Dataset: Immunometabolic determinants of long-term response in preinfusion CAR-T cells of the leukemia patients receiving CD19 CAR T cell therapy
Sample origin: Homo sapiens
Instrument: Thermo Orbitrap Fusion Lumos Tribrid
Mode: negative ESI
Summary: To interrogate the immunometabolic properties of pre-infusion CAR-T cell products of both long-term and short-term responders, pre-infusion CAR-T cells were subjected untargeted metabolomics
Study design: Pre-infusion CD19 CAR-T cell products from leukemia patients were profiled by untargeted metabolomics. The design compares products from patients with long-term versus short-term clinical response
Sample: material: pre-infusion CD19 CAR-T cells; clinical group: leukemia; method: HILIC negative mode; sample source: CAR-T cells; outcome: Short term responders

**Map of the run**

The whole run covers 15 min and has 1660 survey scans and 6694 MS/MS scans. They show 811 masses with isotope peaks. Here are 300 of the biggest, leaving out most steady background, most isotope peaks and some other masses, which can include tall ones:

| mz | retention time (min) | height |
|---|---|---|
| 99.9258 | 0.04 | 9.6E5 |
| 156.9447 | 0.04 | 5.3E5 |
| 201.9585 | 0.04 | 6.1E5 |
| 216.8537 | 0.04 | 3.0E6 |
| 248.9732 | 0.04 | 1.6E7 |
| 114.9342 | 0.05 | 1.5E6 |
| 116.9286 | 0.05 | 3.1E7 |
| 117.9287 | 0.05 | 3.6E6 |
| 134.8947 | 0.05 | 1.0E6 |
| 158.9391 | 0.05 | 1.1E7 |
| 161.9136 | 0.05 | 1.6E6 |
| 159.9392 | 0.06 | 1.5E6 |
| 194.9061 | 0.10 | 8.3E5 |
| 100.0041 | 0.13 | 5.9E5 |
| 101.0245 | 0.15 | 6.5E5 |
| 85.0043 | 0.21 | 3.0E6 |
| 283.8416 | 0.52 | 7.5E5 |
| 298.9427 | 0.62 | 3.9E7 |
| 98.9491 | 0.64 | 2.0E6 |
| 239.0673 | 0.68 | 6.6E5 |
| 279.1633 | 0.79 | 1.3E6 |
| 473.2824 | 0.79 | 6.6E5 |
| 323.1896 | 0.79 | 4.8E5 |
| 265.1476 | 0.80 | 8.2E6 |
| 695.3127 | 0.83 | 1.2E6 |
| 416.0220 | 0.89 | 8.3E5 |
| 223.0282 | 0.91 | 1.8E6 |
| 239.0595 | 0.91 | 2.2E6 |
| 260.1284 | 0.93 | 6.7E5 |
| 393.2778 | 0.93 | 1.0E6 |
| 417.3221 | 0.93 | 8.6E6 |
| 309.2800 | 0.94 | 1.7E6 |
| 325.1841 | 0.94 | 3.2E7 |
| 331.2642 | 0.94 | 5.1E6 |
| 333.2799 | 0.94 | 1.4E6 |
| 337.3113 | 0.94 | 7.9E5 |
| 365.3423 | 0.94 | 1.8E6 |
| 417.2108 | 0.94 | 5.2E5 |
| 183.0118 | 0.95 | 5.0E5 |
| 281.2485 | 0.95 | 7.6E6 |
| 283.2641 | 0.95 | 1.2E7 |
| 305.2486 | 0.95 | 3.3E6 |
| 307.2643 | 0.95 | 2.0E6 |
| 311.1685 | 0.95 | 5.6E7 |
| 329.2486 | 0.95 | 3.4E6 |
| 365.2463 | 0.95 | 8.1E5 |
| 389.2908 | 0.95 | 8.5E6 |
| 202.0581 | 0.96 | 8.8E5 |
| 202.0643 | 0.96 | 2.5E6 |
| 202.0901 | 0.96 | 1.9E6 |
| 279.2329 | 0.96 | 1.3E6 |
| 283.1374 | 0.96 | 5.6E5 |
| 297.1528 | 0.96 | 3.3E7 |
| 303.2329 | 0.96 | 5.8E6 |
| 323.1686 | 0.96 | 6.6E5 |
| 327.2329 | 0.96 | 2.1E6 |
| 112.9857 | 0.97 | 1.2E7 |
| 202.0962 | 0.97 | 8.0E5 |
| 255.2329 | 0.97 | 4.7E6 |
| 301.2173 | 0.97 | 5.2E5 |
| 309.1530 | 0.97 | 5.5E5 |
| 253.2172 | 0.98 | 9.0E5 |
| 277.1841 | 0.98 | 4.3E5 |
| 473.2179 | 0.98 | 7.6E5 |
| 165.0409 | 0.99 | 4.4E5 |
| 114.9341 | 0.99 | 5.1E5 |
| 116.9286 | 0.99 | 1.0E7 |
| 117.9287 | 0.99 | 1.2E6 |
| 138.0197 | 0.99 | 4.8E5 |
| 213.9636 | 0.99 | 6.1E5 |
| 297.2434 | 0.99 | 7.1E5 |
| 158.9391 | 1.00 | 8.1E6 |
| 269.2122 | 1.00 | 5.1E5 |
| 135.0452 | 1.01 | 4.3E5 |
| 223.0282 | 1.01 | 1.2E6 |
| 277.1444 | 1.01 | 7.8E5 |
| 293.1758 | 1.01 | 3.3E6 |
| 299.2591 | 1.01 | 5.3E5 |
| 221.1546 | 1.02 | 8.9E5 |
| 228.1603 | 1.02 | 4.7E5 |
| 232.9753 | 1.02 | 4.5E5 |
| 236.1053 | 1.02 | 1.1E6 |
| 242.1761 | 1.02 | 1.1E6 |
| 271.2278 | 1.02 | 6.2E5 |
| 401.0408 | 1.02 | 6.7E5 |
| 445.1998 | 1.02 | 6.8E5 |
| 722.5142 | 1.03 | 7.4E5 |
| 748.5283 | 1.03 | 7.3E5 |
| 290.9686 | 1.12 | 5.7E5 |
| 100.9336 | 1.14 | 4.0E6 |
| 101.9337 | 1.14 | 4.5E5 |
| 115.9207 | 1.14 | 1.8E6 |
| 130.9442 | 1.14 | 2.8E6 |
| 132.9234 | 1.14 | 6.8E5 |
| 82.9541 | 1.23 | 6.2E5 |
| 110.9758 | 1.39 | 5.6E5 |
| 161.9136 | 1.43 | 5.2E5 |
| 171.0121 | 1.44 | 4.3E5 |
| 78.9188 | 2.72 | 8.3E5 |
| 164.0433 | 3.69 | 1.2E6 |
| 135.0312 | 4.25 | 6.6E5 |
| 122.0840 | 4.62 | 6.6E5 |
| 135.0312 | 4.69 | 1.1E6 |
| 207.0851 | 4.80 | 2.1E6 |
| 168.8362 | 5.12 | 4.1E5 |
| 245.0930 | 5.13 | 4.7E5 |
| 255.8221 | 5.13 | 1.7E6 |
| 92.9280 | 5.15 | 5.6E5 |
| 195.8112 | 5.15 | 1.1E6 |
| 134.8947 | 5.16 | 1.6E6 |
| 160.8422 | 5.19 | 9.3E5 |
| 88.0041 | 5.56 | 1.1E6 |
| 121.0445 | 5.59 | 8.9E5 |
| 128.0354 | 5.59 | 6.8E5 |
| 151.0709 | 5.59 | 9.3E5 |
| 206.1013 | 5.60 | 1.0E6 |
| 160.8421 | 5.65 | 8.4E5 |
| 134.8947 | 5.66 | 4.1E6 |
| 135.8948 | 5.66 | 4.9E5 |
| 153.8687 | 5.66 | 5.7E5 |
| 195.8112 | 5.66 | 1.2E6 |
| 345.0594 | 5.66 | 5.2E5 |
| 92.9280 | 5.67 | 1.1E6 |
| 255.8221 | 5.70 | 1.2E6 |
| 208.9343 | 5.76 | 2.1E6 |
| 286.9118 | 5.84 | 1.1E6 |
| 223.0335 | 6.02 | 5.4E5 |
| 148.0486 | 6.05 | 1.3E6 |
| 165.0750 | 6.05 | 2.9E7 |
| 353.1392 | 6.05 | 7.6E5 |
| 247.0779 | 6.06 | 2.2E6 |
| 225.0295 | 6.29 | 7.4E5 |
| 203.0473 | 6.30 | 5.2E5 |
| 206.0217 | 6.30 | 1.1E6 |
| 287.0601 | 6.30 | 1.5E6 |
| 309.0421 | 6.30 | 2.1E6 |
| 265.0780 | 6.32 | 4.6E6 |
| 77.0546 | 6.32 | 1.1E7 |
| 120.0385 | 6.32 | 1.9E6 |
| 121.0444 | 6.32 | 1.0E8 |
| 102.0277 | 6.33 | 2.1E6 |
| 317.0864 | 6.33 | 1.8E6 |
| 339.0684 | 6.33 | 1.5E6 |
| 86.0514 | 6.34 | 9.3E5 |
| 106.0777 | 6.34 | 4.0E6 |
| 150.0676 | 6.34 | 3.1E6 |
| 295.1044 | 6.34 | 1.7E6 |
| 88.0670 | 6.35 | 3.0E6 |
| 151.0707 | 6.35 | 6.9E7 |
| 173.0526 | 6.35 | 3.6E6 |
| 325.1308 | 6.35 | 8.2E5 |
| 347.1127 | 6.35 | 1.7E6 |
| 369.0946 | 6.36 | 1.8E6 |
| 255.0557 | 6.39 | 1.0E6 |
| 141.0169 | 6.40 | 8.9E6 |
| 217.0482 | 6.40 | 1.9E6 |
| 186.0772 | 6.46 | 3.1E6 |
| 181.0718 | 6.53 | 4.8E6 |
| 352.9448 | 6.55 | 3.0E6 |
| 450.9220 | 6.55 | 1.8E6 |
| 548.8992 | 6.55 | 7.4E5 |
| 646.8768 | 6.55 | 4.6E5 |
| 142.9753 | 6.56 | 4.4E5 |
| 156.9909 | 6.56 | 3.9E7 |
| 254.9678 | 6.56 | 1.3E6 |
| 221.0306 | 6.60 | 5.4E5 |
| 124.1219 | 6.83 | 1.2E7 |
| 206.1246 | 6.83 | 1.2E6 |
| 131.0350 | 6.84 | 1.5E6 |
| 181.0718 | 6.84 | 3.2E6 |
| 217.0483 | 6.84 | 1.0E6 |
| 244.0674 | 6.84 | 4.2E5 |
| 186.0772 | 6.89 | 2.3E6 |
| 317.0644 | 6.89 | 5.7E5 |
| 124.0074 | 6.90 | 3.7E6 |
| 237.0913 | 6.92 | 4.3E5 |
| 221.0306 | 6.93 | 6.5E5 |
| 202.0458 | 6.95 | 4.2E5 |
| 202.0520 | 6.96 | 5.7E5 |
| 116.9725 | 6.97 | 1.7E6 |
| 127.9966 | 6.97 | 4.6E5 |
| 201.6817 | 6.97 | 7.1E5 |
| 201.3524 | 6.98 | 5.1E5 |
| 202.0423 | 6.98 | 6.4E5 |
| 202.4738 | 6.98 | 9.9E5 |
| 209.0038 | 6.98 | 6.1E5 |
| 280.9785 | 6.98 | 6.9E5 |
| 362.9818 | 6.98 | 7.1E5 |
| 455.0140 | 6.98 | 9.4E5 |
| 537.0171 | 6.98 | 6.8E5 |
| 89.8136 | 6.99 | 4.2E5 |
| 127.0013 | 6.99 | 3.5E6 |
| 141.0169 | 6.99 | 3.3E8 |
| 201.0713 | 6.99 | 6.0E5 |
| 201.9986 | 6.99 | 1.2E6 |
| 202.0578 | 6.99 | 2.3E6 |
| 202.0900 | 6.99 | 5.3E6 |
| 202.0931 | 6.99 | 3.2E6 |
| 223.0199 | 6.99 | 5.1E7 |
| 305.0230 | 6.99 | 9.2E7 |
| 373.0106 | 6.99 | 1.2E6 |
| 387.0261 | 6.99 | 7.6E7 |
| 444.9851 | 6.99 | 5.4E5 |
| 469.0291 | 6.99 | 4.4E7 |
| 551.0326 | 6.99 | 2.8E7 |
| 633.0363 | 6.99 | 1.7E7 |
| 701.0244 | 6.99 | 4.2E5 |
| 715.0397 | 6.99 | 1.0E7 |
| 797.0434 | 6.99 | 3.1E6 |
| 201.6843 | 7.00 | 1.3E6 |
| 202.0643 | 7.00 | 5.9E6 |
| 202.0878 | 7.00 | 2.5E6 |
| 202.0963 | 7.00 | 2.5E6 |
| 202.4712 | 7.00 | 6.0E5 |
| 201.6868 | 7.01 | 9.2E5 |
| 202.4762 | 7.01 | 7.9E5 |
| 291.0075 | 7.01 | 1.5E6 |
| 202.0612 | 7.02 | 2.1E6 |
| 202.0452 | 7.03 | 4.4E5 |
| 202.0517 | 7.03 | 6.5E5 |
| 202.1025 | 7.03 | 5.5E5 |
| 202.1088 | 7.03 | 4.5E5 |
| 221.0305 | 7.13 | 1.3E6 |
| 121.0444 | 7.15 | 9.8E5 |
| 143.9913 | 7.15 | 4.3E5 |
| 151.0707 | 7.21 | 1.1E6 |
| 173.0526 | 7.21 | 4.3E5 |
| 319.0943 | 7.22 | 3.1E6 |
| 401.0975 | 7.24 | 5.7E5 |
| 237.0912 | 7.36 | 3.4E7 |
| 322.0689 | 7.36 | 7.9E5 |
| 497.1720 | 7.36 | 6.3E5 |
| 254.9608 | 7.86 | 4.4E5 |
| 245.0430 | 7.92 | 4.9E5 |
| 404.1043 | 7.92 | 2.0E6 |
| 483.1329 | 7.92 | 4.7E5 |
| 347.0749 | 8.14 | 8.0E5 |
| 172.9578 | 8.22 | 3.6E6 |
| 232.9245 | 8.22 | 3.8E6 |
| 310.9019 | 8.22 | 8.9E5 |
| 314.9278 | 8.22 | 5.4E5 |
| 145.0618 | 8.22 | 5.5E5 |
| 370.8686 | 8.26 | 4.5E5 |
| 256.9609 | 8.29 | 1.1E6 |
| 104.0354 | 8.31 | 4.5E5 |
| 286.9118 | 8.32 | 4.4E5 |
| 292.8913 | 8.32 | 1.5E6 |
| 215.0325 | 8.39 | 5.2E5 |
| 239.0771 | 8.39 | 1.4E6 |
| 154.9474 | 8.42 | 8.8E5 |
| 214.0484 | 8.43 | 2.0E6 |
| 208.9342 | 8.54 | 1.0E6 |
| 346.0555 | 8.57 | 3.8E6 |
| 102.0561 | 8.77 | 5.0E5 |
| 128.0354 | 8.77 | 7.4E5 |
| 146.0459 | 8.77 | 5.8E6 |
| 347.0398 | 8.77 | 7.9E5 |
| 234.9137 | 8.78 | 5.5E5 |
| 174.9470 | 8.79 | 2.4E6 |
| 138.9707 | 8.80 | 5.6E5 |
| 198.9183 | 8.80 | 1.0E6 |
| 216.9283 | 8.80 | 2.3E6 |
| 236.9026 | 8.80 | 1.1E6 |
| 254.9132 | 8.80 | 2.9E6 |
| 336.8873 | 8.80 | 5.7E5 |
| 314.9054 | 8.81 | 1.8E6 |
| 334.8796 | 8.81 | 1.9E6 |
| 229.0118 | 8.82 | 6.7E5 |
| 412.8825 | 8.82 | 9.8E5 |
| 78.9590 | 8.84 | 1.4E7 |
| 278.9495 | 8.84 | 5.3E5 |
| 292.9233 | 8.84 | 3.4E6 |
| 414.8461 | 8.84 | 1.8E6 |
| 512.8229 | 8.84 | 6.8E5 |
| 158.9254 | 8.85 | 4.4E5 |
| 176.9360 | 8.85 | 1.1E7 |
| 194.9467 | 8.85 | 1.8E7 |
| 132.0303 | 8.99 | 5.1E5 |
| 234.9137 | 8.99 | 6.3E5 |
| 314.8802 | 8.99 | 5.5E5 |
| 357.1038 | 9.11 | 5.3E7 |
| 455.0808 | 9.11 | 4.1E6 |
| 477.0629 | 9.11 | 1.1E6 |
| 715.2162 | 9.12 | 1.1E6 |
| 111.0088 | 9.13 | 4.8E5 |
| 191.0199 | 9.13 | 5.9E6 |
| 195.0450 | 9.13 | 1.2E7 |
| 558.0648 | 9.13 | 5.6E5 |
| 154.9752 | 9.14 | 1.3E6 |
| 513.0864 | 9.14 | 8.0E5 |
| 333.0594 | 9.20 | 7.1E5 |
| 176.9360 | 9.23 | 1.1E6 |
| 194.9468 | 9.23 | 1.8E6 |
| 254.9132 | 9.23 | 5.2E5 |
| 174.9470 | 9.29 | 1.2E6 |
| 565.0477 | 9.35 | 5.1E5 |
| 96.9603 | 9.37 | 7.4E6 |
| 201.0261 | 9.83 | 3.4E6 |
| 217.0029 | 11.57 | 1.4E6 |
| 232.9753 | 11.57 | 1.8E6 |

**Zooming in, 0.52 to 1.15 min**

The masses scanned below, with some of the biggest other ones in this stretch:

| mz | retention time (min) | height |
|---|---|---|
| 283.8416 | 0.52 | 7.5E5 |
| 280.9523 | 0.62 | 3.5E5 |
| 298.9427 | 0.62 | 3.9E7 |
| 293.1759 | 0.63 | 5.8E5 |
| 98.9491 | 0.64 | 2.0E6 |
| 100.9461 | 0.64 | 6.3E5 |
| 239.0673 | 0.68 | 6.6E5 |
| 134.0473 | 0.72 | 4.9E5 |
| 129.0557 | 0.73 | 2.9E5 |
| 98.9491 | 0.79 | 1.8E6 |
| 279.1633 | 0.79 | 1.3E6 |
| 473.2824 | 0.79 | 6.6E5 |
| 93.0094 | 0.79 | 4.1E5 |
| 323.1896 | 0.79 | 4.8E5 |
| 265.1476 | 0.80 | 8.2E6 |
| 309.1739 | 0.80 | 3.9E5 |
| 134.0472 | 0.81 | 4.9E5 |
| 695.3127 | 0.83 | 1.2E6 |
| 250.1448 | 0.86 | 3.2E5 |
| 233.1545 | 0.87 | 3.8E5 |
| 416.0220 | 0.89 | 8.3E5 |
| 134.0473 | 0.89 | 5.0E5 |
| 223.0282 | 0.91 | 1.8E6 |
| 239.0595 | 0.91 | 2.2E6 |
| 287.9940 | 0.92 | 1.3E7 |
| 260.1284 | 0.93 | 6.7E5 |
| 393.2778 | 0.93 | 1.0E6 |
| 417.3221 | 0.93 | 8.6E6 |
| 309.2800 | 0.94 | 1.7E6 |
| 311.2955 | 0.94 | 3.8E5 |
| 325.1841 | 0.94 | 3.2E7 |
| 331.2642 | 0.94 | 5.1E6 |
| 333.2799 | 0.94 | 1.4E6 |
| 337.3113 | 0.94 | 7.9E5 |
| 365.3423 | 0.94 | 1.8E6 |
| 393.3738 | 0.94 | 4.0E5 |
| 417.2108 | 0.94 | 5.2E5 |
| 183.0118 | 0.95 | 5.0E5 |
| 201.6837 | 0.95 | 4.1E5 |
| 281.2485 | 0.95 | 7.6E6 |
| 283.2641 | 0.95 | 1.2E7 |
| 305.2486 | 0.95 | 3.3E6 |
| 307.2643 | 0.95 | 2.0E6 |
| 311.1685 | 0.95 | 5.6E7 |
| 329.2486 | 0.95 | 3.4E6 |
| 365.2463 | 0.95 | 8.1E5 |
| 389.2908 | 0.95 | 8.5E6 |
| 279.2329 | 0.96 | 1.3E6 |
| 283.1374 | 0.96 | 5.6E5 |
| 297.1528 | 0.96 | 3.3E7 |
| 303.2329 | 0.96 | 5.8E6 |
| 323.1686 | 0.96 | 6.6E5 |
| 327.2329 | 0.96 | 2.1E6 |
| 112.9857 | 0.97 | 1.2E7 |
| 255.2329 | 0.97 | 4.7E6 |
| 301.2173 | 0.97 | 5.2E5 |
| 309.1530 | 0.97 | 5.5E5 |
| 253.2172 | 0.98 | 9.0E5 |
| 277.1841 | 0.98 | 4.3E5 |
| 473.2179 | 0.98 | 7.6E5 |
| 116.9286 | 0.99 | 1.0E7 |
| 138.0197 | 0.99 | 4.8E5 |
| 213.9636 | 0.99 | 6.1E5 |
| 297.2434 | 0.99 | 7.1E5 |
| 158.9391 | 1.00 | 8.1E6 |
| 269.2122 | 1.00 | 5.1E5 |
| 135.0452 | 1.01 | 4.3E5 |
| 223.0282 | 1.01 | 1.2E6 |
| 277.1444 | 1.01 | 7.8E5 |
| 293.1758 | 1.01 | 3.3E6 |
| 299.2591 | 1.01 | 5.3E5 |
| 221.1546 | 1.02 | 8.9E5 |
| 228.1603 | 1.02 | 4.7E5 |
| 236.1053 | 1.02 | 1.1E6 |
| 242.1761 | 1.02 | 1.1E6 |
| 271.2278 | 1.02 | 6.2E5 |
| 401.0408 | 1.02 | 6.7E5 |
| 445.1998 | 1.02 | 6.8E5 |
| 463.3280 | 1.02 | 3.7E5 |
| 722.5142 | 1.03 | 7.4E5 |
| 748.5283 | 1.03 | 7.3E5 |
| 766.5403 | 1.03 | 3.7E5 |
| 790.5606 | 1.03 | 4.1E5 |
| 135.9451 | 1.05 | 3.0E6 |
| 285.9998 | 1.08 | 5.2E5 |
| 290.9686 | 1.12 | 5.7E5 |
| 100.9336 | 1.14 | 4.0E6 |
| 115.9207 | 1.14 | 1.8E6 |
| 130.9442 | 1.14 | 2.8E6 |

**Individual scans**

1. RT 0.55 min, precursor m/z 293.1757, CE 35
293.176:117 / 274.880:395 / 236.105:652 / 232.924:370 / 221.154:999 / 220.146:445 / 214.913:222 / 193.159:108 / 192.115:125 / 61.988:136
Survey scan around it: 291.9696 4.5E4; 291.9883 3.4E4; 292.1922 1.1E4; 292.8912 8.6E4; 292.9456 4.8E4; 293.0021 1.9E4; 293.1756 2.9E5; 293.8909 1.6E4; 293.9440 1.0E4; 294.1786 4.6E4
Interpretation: Composition C17H25O4-; not identified further. Estimated probability 1.00. Class: Prenol lipids.
Peak formulas, by exact mass: 192.115 C12H16O2-•; 193.159 C13H21O-; 220.146 C14H20O2-•; 221.154 C14H21O2-; 236.105 C13H16O4-•; 293.176 C17H25O4- precursor

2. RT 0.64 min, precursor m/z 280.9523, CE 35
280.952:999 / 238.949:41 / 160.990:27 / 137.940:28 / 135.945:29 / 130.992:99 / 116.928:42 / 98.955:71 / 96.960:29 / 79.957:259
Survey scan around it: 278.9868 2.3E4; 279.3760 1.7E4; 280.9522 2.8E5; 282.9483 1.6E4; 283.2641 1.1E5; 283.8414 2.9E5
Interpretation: Likely inorganic or metal-containing ion. Estimated probability 0.80.

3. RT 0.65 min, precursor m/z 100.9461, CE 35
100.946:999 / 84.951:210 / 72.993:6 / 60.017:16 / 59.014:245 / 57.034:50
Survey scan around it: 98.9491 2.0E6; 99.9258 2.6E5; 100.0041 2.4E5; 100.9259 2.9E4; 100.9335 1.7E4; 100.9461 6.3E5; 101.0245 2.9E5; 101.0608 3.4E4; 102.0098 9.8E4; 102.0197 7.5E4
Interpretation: No confident match or formula.

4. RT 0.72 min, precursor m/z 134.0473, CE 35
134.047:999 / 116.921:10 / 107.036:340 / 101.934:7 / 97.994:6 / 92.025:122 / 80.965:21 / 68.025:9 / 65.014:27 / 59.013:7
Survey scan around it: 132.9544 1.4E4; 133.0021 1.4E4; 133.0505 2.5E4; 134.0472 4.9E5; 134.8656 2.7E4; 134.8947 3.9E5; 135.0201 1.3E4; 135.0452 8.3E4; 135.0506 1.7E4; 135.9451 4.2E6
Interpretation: C5H5N5, seen as [M-H]-; assigned to Adenine, Nc1nc[nH]c2ncnc1-2. Estimated probability 0.94.
Peak formulas, by exact mass: 65.014 C3HN2-; 92.025 C4H2N3-; 107.036 C4H3N4-; 134.047 C5H4N5- precursor
Ranked candidates for C5H5N5 [M-H]-: 0.94 Adenine, Nc1nc[nH]c2ncnc1-2; 0.06 something else

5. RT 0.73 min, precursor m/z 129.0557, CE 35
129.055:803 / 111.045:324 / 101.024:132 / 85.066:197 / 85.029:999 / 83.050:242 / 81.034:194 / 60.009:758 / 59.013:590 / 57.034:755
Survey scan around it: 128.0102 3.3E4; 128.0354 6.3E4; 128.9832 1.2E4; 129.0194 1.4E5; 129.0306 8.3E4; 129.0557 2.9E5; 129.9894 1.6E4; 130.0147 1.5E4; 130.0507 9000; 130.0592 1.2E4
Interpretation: Composition C6H9O3-; not identified further. Estimated probability 1.00.
Peak formulas, by exact mass: 57.034 C3H5O-; 59.013 C2H3O2-; 81.034 C5H5O-; 83.050 C5H7O-; 85.029 C4H5O2-; 85.066 C5H9O-; 101.024 C4H5O3-; 111.045 C6H7O2-; 129.055 C6H9O3- precursor

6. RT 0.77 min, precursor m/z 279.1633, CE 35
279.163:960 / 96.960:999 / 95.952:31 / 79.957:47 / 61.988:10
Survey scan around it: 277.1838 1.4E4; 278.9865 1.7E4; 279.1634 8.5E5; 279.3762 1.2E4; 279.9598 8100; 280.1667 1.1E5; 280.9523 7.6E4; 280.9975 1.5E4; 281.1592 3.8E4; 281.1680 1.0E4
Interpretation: Likely calcium adduct ion: CaC15H27O2-. Estimated probability 0.83.

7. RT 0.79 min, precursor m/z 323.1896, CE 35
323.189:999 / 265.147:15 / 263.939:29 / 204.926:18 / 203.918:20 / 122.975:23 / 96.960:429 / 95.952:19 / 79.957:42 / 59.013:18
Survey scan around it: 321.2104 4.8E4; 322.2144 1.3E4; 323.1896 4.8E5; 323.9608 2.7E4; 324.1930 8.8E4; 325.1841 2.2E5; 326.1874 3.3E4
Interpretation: [M-H]- of C15H32O5S; a weak lead is 2-tridecoxyethyl hydrogen sulfate, CCCCCCCCCCCCCOCCOS(=O)(=O)O or something close to it. Estimated probability 0.69. Class: Organic sulfuric acids and derivatives.
Peak formulas, by exact mass: 59.013 C2H3O2-; 96.960 HO4S-; 122.975 C2H3O4S-; 323.189 C15H31O5S- precursor

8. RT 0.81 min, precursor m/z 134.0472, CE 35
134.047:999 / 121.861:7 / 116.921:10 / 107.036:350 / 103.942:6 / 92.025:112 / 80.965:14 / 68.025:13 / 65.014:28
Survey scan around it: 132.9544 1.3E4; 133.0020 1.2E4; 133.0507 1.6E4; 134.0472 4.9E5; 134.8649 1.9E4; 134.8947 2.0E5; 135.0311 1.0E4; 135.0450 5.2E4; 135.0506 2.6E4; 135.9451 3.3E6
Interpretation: C5H5N5, seen as [M-H]-; assigned to Adenine, Nc1nc[nH]c2ncnc1-2. Estimated probability 0.95.
Peak formulas, by exact mass: 65.014 C3HN2-; 92.025 C4H2N3-; 107.036 C4H3N4-; 134.047 C5H4N5- precursor
Ranked candidates for C5H5N5 [M-H]-: 0.95 Adenine, Nc1nc[nH]c2ncnc1-2; 0.05 something else

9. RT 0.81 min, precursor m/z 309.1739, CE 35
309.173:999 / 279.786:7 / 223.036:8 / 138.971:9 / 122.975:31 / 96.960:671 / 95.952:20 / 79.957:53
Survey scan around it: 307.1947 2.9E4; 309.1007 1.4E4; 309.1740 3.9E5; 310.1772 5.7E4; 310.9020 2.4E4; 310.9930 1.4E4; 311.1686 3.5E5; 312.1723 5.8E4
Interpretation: [M-H]- of C14H30O5S; a weak lead is C12-ae1s (tentative), CCCCCCCCCCCCOCCOS(=O)(=O)O or something close to it. Estimated probability 0.68. Class: Organic sulfuric acids and derivatives.
Peak formulas, by exact mass: 96.960 HO4S-; 122.975 C2H3O4S-; 309.173 C14H29O5S- precursor

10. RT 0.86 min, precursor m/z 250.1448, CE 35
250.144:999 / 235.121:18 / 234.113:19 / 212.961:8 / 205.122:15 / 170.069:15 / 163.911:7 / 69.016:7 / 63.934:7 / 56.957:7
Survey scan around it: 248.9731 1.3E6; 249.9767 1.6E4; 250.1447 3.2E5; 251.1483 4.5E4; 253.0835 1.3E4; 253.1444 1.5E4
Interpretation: [M-H]- of C14H21NO3; best candidate, uncertain: 2,6-Di-tert-butyl-4-nitrophenol, CC(C)(C)c1cc([N+](=O)[O-])cc(C(C)(C)C)c1O. Estimated probability 0.69.
Peak formulas, by exact mass: 205.122 C13H17O2-; 234.113 C13H16NO3-; 235.121 C13H17NO3-•; 250.144 C14H20NO3- precursor
Ranked candidates for C14H21NO3 [M-H]-: 0.69 2,6-Di-tert-butyl-4-nitrophenol, CC(C)(C)c1cc([N+](=O)[O-])cc(C(C)(C)C)c1O; 0.20 2,4-di-tert-butyl-6-nitrophenol, CC(C)(C)c1cc([N+](=O)[O-])c(O)c(C(C)(C)C)c1; 0.11 something else

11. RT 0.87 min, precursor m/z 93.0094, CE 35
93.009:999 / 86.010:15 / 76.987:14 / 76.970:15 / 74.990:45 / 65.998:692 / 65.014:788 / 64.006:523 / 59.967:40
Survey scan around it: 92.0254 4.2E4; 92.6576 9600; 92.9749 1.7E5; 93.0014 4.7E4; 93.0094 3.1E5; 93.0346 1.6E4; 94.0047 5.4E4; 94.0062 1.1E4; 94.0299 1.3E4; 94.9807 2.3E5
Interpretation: [M-H]- of C4H2N2O; best candidate, uncertain: 2-(hydroxymethylidene)propanedinitrile, N#CC(C#N)=CO. Estimated probability 0.52.
Peak formulas, by exact mass: 64.006 C3N2-•; 65.014 C3HN2-; 65.998 C3NO-; 93.009 C4HN2O- precursor
Ranked candidates for C4H2N2O [M-H]-: 0.52 2-(hydroxymethylidene)propanedinitrile, N#CC(C#N)=CO; 0.48 something else

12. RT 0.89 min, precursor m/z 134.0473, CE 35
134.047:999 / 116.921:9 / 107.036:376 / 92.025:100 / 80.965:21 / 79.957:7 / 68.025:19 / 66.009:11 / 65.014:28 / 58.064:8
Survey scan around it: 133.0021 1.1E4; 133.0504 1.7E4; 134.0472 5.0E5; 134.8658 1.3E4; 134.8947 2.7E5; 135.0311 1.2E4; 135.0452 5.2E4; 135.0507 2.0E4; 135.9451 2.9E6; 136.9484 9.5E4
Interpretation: C5H5N5, seen as [M-H]-; assigned to Adenine, Nc1nc[nH]c2ncnc1-2. Estimated probability 0.95.
Peak formulas, by exact mass: 65.014 C3HN2-; 92.025 C4H2N3-; 107.036 C4H3N4-; 134.047 C5H4N5- precursor
Ranked candidates for C5H5N5 [M-H]-: 0.95 Adenine, Nc1nc[nH]c2ncnc1-2; 0.05 something else

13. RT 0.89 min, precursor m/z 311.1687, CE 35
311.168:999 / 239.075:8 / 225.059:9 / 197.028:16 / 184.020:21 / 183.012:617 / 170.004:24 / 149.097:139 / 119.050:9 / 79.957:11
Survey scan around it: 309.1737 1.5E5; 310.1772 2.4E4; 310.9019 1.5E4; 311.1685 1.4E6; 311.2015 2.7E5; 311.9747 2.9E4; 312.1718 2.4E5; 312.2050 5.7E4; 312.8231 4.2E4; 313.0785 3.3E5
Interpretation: Composition C17H27O3S-; not identified further. Estimated probability 1.00. Class: Benzene and substituted derivatives.
Peak formulas, by exact mass: 149.097 C10H13O-; 183.012 C8H7O3S-; 311.168 C17H27O3S- precursor

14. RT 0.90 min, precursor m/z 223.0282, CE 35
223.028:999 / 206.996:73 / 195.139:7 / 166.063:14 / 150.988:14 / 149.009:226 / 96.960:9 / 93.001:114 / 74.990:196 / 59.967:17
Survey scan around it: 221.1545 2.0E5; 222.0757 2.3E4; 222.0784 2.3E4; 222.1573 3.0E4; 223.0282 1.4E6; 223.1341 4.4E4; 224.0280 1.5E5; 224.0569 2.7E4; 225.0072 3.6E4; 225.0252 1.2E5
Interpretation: Formula only (level 4): ion C7H11O6S-; adduct uncertain.
Peak formulas, by exact mass: 74.990 C2H3OS-; 93.001 C2H5O2S-; 96.960 HO4S-; 149.009 C4H5O6-; 206.996 C6H7O6S-; 223.028 C7H11O6S- precursor

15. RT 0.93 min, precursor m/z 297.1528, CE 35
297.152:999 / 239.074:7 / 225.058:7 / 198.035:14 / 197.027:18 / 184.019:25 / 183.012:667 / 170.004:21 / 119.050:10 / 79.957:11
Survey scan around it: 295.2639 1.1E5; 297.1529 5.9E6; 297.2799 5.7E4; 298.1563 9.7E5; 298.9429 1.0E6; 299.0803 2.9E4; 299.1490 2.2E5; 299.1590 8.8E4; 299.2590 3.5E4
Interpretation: C16H25O3S-; most likely C16H26O3S as [M-H]-. No structure assigned. Estimated probability 1.00. Class: Benzene and substituted derivatives.
Peak formulas, by exact mass: 183.012 C8H7O3S-; 297.152 C16H25O3S- precursor
Ranked candidates for C16H26O3S [M-H]-: 0.09 4-decan-3-ylbenzenesulfonic acid, CCCCCCCC(CC)c1ccc(S(=O)(=O)O)cc1; 0.07 4-decan-2-ylbenzenesulfonic acid, CCCCCCCCC(C)c1ccc(S(=O)(=O)O)cc1; 0.05 4-decylbenzenesulfonic acid, CCCCCCCCCCc1ccc(S(=O)(=O)O)cc1; 0.04 4-decan-5-ylbenzenesulfonic acid, CCCCCC(CCCC)c1ccc(S(=O)(=O)O)cc1; 0.04 C10-LAS, CCCCCCC(CCC)c1ccc(S(=O)(=O)O)cc1; 0.71 something else

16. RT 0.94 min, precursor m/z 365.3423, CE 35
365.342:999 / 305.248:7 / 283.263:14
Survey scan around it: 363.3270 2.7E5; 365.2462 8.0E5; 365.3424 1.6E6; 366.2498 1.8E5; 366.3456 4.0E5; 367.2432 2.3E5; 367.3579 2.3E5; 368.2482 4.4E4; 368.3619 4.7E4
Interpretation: Composition C24H45O2-; not identified further. This scan alone may not settle the call. Estimated probability 0.97.
Peak formulas, by exact mass: 283.263 C18H35O2-; 365.342 C24H45O2- precursor

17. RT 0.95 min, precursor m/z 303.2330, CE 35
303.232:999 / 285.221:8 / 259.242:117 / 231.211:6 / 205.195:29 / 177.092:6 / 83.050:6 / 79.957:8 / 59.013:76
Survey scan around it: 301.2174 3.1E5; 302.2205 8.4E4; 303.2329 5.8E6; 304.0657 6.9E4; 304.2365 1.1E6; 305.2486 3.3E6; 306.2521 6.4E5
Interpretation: C20H32O2, seen as [M-H]-: FA 20:4. Belongs to fatty acid.
Peak formulas, by exact mass: 59.013 C2H3O2-; 83.050 C5H7O-; 177.092 C11H13O2-; 205.195 C15H25-; 231.211 C17H27-; 259.242 C19H31-; 285.221 C20H29O-; 303.232 C20H31O2- precursor

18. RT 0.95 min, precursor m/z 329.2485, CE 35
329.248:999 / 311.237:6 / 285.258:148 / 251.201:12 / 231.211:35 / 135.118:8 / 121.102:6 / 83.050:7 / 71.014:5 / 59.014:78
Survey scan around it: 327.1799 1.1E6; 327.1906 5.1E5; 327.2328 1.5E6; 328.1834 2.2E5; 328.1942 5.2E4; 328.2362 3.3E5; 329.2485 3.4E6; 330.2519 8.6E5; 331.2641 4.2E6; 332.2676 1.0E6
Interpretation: C22H33O2-; most likely C22H34O2 as [M-H]-. No structure assigned. Estimated probability 0.99. Class: Fatty Acyls.
Peak formulas, by exact mass: 59.014 C2H3O2-; 83.050 C5H7O-; 135.118 C10H15-; 231.211 C17H27-; 251.201 C16H27O2-; 285.258 C21H33-; 311.237 C22H31O-; 329.248 C22H33O2- precursor

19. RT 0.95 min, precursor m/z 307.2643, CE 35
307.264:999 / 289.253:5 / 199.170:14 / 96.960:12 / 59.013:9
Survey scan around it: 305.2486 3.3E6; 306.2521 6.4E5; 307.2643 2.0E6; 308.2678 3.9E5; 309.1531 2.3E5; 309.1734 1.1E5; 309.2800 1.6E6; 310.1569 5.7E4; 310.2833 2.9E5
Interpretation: C20H35O2-; most likely C20H36O2 as [M-H]-. No structure assigned. Estimated probability 0.97. Class: Fatty Acyls.
Peak formulas, by exact mass: 59.013 C2H3O2-; 199.170 C12H23O2-; 289.253 C20H33O-; 307.264 C20H35O2- precursor

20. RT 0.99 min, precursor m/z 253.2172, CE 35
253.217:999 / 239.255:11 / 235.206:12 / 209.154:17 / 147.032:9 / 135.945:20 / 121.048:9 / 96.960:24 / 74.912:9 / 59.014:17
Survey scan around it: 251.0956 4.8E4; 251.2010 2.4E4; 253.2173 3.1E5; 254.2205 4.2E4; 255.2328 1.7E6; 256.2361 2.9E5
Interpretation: Best ion formula, uncertain: C16H29O2-.

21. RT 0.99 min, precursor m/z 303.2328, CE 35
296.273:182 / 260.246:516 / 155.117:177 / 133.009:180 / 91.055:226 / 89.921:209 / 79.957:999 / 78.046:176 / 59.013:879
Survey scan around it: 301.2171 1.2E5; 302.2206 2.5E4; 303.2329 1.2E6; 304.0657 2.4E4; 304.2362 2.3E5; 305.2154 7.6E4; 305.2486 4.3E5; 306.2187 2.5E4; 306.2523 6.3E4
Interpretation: Best ion formula, uncertain: C20H31O2-. This scan alone may not settle the call. Much of the strong signal is not assigned to this ion.

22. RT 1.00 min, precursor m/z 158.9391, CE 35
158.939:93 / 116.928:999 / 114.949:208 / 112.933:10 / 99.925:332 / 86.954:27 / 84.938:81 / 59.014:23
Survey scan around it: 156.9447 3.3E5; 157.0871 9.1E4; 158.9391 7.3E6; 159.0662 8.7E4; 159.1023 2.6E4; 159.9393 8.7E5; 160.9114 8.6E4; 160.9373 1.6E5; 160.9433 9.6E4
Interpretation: Likely inorganic or metal-containing ion. Estimated probability 0.80.

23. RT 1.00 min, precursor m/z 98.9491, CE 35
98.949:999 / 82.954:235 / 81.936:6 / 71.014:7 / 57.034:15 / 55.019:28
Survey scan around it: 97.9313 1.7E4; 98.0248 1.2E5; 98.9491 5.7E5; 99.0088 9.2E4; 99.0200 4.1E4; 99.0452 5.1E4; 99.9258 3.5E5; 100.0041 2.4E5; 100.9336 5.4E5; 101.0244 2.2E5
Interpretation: Likely inorganic or metal-containing ion. Estimated probability 0.80.

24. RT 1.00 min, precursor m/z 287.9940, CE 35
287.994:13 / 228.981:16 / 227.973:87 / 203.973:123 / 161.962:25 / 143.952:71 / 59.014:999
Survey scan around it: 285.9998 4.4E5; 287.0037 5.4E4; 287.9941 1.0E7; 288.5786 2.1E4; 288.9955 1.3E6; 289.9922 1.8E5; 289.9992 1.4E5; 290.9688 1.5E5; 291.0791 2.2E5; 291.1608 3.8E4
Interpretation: By mass alone: 59.014 C2H3O2-. Candidate ion formulas, none certain: C8H8N3O5P2- 0.10.

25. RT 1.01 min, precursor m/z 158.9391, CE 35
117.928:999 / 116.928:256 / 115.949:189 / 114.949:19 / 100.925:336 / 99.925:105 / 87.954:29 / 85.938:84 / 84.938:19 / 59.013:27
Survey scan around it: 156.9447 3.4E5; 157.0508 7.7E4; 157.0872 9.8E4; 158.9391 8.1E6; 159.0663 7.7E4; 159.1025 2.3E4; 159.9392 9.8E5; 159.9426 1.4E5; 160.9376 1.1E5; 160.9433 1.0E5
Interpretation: Likely inorganic or metal-containing ion. Estimated probability 0.80.

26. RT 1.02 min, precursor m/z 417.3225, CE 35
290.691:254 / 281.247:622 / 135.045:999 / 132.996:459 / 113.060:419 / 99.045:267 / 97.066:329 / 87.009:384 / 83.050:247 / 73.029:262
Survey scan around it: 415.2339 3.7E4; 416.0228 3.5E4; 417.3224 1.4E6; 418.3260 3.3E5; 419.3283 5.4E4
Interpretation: Best ion formula, uncertain: C23H45O6-. This scan alone may not settle the call. Estimated probability 0.72.
Peak formulas, by exact mass: 73.029 C3H5O2-; 83.050 C5H7O-; 87.009 C3H3O3-; 97.066 C6H9O-; 99.045 C5H7O2-; 113.060 C6H9O2-; 135.045 C8H7O2-; 281.247 C18H33O2-

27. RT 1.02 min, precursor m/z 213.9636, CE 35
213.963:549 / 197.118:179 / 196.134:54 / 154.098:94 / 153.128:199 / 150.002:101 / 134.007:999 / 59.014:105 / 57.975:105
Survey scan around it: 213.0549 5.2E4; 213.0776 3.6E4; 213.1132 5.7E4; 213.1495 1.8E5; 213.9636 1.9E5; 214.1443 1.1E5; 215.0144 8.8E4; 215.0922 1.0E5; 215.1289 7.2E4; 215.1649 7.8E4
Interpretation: C7H4NO3S2-; most likely C7H5NO3S2 as [M-H]-. No structure assigned. Estimated probability 0.95.
Peak formulas, by exact mass: 57.975 CNS-; 134.007 C7H4NS-; 150.002 C7H4NOS-; 213.963 C7H4NO3S2- precursor
Ranked candidates for C7H5NO3S2 [M-H]-: 0.24 2-Benzothiazolesulfonic acid, O=S(=O)(O)c1nc2ccccc2s1; 0.76 something else

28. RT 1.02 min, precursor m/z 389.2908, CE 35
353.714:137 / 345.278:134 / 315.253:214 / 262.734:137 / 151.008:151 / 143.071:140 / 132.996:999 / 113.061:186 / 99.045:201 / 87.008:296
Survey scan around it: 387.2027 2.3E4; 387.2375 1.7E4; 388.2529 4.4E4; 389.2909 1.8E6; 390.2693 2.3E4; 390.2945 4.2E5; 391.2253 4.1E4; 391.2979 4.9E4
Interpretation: Best ion formula, uncertain: C21H41O6-. This scan alone may not settle the call.

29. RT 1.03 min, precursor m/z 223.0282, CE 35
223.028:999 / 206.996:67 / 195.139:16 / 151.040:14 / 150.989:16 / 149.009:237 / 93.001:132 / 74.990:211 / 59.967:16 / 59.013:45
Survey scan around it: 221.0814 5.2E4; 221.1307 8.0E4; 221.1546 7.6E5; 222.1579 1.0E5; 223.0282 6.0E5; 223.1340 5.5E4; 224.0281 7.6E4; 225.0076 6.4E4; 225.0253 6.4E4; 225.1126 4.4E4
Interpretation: Formula C7H12O6S ([M-H]-), rings plus double bonds: 2. No structure assigned.
Peak formulas, by exact mass: 59.013 C2H3O2-; 74.990 C2H3OS-; 93.001 C2H5O2S-; 149.009 C4H5O6-; 206.996 C6H7O6S-; 223.028 C7H11O6S- precursor

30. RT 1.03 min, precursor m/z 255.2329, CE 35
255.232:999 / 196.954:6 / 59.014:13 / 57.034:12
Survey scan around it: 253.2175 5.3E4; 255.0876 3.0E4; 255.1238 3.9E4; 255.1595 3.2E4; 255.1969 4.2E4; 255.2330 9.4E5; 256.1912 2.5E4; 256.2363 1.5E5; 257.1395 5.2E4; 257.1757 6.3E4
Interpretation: C16H31O2-; most likely C16H32O2 as [M-H]-. No structure assigned. Estimated probability 0.72.
Peak formulas, by exact mass: 57.034 C3H5O-; 59.014 C2H3O2-; 255.232 C16H31O2- precursor

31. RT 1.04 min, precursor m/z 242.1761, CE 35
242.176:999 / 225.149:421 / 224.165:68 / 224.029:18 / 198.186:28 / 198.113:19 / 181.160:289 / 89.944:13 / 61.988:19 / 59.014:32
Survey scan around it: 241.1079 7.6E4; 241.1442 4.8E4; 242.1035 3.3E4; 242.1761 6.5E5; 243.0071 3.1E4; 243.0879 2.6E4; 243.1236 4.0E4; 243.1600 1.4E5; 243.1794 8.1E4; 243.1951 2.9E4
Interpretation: C13H24NO3-; most likely C13H25NO3 as [M-H]-. No structure assigned. Estimated probability 0.99. Class: Fatty Acyls.
Peak formulas, by exact mass: 59.014 C2H3O2-; 181.160 C12H21O-; 198.113 C10H16NO3-; 198.186 C12H24NO-; 224.165 C13H22NO2-; 225.149 C13H21O3-; 242.176 C13H24NO3- precursor
Ranked candidates for C13H25NO3 [M-H]-: 0.17 13-amino-13-oxotridecanoic acid, NC(=O)CCCCCCCCCCCC(=O)O (in silico); 0.83 something else

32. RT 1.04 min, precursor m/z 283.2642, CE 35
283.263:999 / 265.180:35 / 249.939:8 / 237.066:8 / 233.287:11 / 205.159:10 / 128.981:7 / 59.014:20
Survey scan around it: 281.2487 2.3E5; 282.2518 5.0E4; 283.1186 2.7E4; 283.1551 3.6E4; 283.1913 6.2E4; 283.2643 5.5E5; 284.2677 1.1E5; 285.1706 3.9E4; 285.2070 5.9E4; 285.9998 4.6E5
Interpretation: C18H35O2-; most likely C18H36O2 as [M-H]-. No structure assigned.

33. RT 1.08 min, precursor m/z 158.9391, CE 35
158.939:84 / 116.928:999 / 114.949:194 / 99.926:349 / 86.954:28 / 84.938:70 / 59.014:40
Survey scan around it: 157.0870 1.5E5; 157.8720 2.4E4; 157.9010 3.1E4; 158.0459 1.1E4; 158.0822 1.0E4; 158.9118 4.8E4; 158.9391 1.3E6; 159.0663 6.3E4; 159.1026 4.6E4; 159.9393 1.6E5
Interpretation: Likely inorganic or metal-containing ion. Estimated probability 0.80.

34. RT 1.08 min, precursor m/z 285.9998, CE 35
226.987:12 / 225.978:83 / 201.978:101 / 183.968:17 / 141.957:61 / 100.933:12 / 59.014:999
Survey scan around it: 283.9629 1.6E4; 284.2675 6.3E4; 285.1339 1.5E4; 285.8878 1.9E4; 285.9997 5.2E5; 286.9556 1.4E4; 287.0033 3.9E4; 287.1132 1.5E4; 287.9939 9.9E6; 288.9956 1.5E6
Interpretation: By mass alone: 59.014 C2H3O2-. Candidate ion formulas, none certain: C5H10N3O7P2- 0.21; C6H10ClN3O6P- 0.10.

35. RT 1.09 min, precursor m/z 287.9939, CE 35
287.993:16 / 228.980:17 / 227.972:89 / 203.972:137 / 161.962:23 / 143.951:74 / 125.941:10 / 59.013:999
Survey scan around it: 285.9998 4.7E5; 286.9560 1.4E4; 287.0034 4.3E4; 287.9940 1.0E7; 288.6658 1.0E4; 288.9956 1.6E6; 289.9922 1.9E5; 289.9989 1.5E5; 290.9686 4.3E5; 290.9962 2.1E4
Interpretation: By mass alone: 59.013 C2H3O2-. Candidate ion formulas, none certain: C8H6N3O7S- 0.08.

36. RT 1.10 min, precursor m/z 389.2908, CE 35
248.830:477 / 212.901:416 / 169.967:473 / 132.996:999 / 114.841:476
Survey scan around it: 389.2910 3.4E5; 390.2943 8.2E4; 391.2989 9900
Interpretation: Best ion formula, uncertain: C21H41O6-. This scan alone may not settle the call. Much of the strong signal is not assigned to this ion.

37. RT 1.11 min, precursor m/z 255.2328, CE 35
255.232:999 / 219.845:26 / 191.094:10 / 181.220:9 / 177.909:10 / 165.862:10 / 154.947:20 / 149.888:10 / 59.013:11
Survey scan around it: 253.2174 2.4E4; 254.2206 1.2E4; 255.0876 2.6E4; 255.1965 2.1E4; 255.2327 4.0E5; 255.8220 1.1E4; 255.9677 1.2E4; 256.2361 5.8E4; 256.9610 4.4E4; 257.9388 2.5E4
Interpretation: Best ion formula, uncertain: C16H31O2-.

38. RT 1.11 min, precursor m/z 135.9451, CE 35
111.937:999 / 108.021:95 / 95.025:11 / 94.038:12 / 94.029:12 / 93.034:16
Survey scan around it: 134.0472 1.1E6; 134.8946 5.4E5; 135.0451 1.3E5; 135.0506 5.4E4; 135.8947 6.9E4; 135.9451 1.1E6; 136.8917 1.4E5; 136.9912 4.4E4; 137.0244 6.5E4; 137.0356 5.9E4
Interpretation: Likely inorganic or metal-containing ion. This scan alone may not settle the call. Estimated probability 0.78.

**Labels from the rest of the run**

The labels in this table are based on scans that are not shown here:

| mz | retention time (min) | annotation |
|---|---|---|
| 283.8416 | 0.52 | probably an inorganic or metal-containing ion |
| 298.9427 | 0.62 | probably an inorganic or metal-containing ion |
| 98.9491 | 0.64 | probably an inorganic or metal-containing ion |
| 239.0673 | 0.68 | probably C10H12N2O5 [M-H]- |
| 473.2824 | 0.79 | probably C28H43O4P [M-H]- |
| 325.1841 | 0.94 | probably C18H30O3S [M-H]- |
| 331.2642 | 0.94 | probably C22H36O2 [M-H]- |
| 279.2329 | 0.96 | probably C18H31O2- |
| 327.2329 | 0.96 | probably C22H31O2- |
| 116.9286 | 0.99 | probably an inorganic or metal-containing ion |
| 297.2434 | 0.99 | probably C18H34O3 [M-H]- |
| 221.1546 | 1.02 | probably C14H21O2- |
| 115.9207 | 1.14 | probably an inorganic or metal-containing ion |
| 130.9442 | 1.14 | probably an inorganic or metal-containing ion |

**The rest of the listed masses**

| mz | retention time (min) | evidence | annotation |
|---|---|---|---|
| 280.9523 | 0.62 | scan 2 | probably an inorganic or metal-containing ion |
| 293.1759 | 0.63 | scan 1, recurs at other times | C17H25O4- (perhaps background, or a peak's tail) |
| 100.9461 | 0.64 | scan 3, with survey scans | probably an isotope peak of 98.9491 |
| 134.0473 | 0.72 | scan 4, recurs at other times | Adenine, C5H5N5 [M-H]- (perhaps background, or a peak's tail) |
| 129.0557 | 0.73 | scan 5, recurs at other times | C6H9O3- (perhaps background, or a peak's tail) |
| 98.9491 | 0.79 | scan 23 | probably an inorganic or metal-containing ion |
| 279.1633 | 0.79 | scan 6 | probably a calcium adduct ion |
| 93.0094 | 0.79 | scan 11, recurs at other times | tentatively 2-(hydroxymethylidene)propanedinitrile, C4H2N2O [M-H]- (perhaps background, or a peak's tail) |
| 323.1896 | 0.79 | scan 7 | tentatively 2-tridecoxyethyl hydrogen sulfate or an isomer, C15H32O5S [M-H]- |
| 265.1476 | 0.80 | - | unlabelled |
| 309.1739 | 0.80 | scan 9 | tentatively C12-ae1s (tentative) or an isomer, C14H30O5S [M-H]-, usually a lab contaminant |
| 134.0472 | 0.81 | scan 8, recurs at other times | Adenine, C5H5N5 [M-H]- (perhaps background, or a peak's tail) |
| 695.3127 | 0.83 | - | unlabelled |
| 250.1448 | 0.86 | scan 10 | tentatively 2,6-Di-tert-butyl-4-nitrophenol, C14H21NO3 [M-H]-, usually a lab contaminant |
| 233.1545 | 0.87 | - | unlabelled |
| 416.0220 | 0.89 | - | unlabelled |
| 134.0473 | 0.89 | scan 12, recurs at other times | Adenine, C5H5N5 [M-H]- (perhaps background, or a peak's tail) |
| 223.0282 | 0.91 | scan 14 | C7H11O6S- |
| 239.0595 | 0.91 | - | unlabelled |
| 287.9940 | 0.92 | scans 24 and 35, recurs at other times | unlabelled (perhaps background, or a peak's tail) |
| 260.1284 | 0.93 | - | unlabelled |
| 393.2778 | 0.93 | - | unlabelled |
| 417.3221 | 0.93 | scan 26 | tentatively C23H45O6- |
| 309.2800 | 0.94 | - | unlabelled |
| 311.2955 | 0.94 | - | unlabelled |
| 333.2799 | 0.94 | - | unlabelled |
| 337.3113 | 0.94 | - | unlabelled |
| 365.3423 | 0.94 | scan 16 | probably C24H45O2- |
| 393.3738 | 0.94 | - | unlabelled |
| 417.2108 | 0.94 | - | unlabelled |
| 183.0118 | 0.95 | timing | probably an in-source fragment of the molecule that gives 297.1528 (C16H26O3S) |
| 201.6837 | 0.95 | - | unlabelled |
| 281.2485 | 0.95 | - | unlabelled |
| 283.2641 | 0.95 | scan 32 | probably C18H36O2 [M-H]- |
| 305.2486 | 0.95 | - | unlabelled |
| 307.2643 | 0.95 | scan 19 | probably C20H36O2 [M-H]- |
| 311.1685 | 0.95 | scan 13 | C17H27O3S- |
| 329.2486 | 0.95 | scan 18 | probably C22H34O2 [M-H]- |
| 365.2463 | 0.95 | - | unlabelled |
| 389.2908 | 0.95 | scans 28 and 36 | tentatively C21H41O6- |
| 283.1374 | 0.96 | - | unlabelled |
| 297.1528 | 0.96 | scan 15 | probably C16H26O3S [M-H]- |
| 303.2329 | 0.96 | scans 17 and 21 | putatively FA 20:4, C20H32O2 [M-H]- |
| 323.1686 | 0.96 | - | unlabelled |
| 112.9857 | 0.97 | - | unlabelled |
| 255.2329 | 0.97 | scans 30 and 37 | probably C16H32O2 [M-H]- |
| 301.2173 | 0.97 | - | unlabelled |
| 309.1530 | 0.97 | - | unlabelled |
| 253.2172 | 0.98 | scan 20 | tentatively C16H29O2- |
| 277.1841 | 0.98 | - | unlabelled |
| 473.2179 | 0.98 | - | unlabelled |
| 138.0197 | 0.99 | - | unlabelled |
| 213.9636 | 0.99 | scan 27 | probably C7H5NO3S2 [M-H]- |
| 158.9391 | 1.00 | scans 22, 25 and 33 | probably an inorganic or metal-containing ion |
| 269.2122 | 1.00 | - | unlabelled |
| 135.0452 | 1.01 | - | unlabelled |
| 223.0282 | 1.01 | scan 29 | probably C7H12O6S [M-H]- |
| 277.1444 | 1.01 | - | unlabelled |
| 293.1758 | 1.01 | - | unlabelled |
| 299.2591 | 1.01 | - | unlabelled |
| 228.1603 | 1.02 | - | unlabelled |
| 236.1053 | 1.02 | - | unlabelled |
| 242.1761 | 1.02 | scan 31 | probably C13H25NO3 [M-H]- |
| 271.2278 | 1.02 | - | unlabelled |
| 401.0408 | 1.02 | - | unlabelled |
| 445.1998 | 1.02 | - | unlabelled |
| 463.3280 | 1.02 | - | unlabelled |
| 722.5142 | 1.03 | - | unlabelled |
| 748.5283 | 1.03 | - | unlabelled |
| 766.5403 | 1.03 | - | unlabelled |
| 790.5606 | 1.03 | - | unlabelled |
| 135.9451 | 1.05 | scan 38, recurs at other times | probably an inorganic or metal-containing ion (perhaps background, or a peak's tail) |
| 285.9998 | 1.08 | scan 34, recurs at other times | unlabelled (perhaps background, or a peak's tail) |
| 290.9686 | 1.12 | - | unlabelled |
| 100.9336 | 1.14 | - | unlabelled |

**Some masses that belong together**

- At 0.96 min, 2 masses probably come from one molecule, C16H26O3S: 297.1528 [M-H]- and 183.0118 fragment.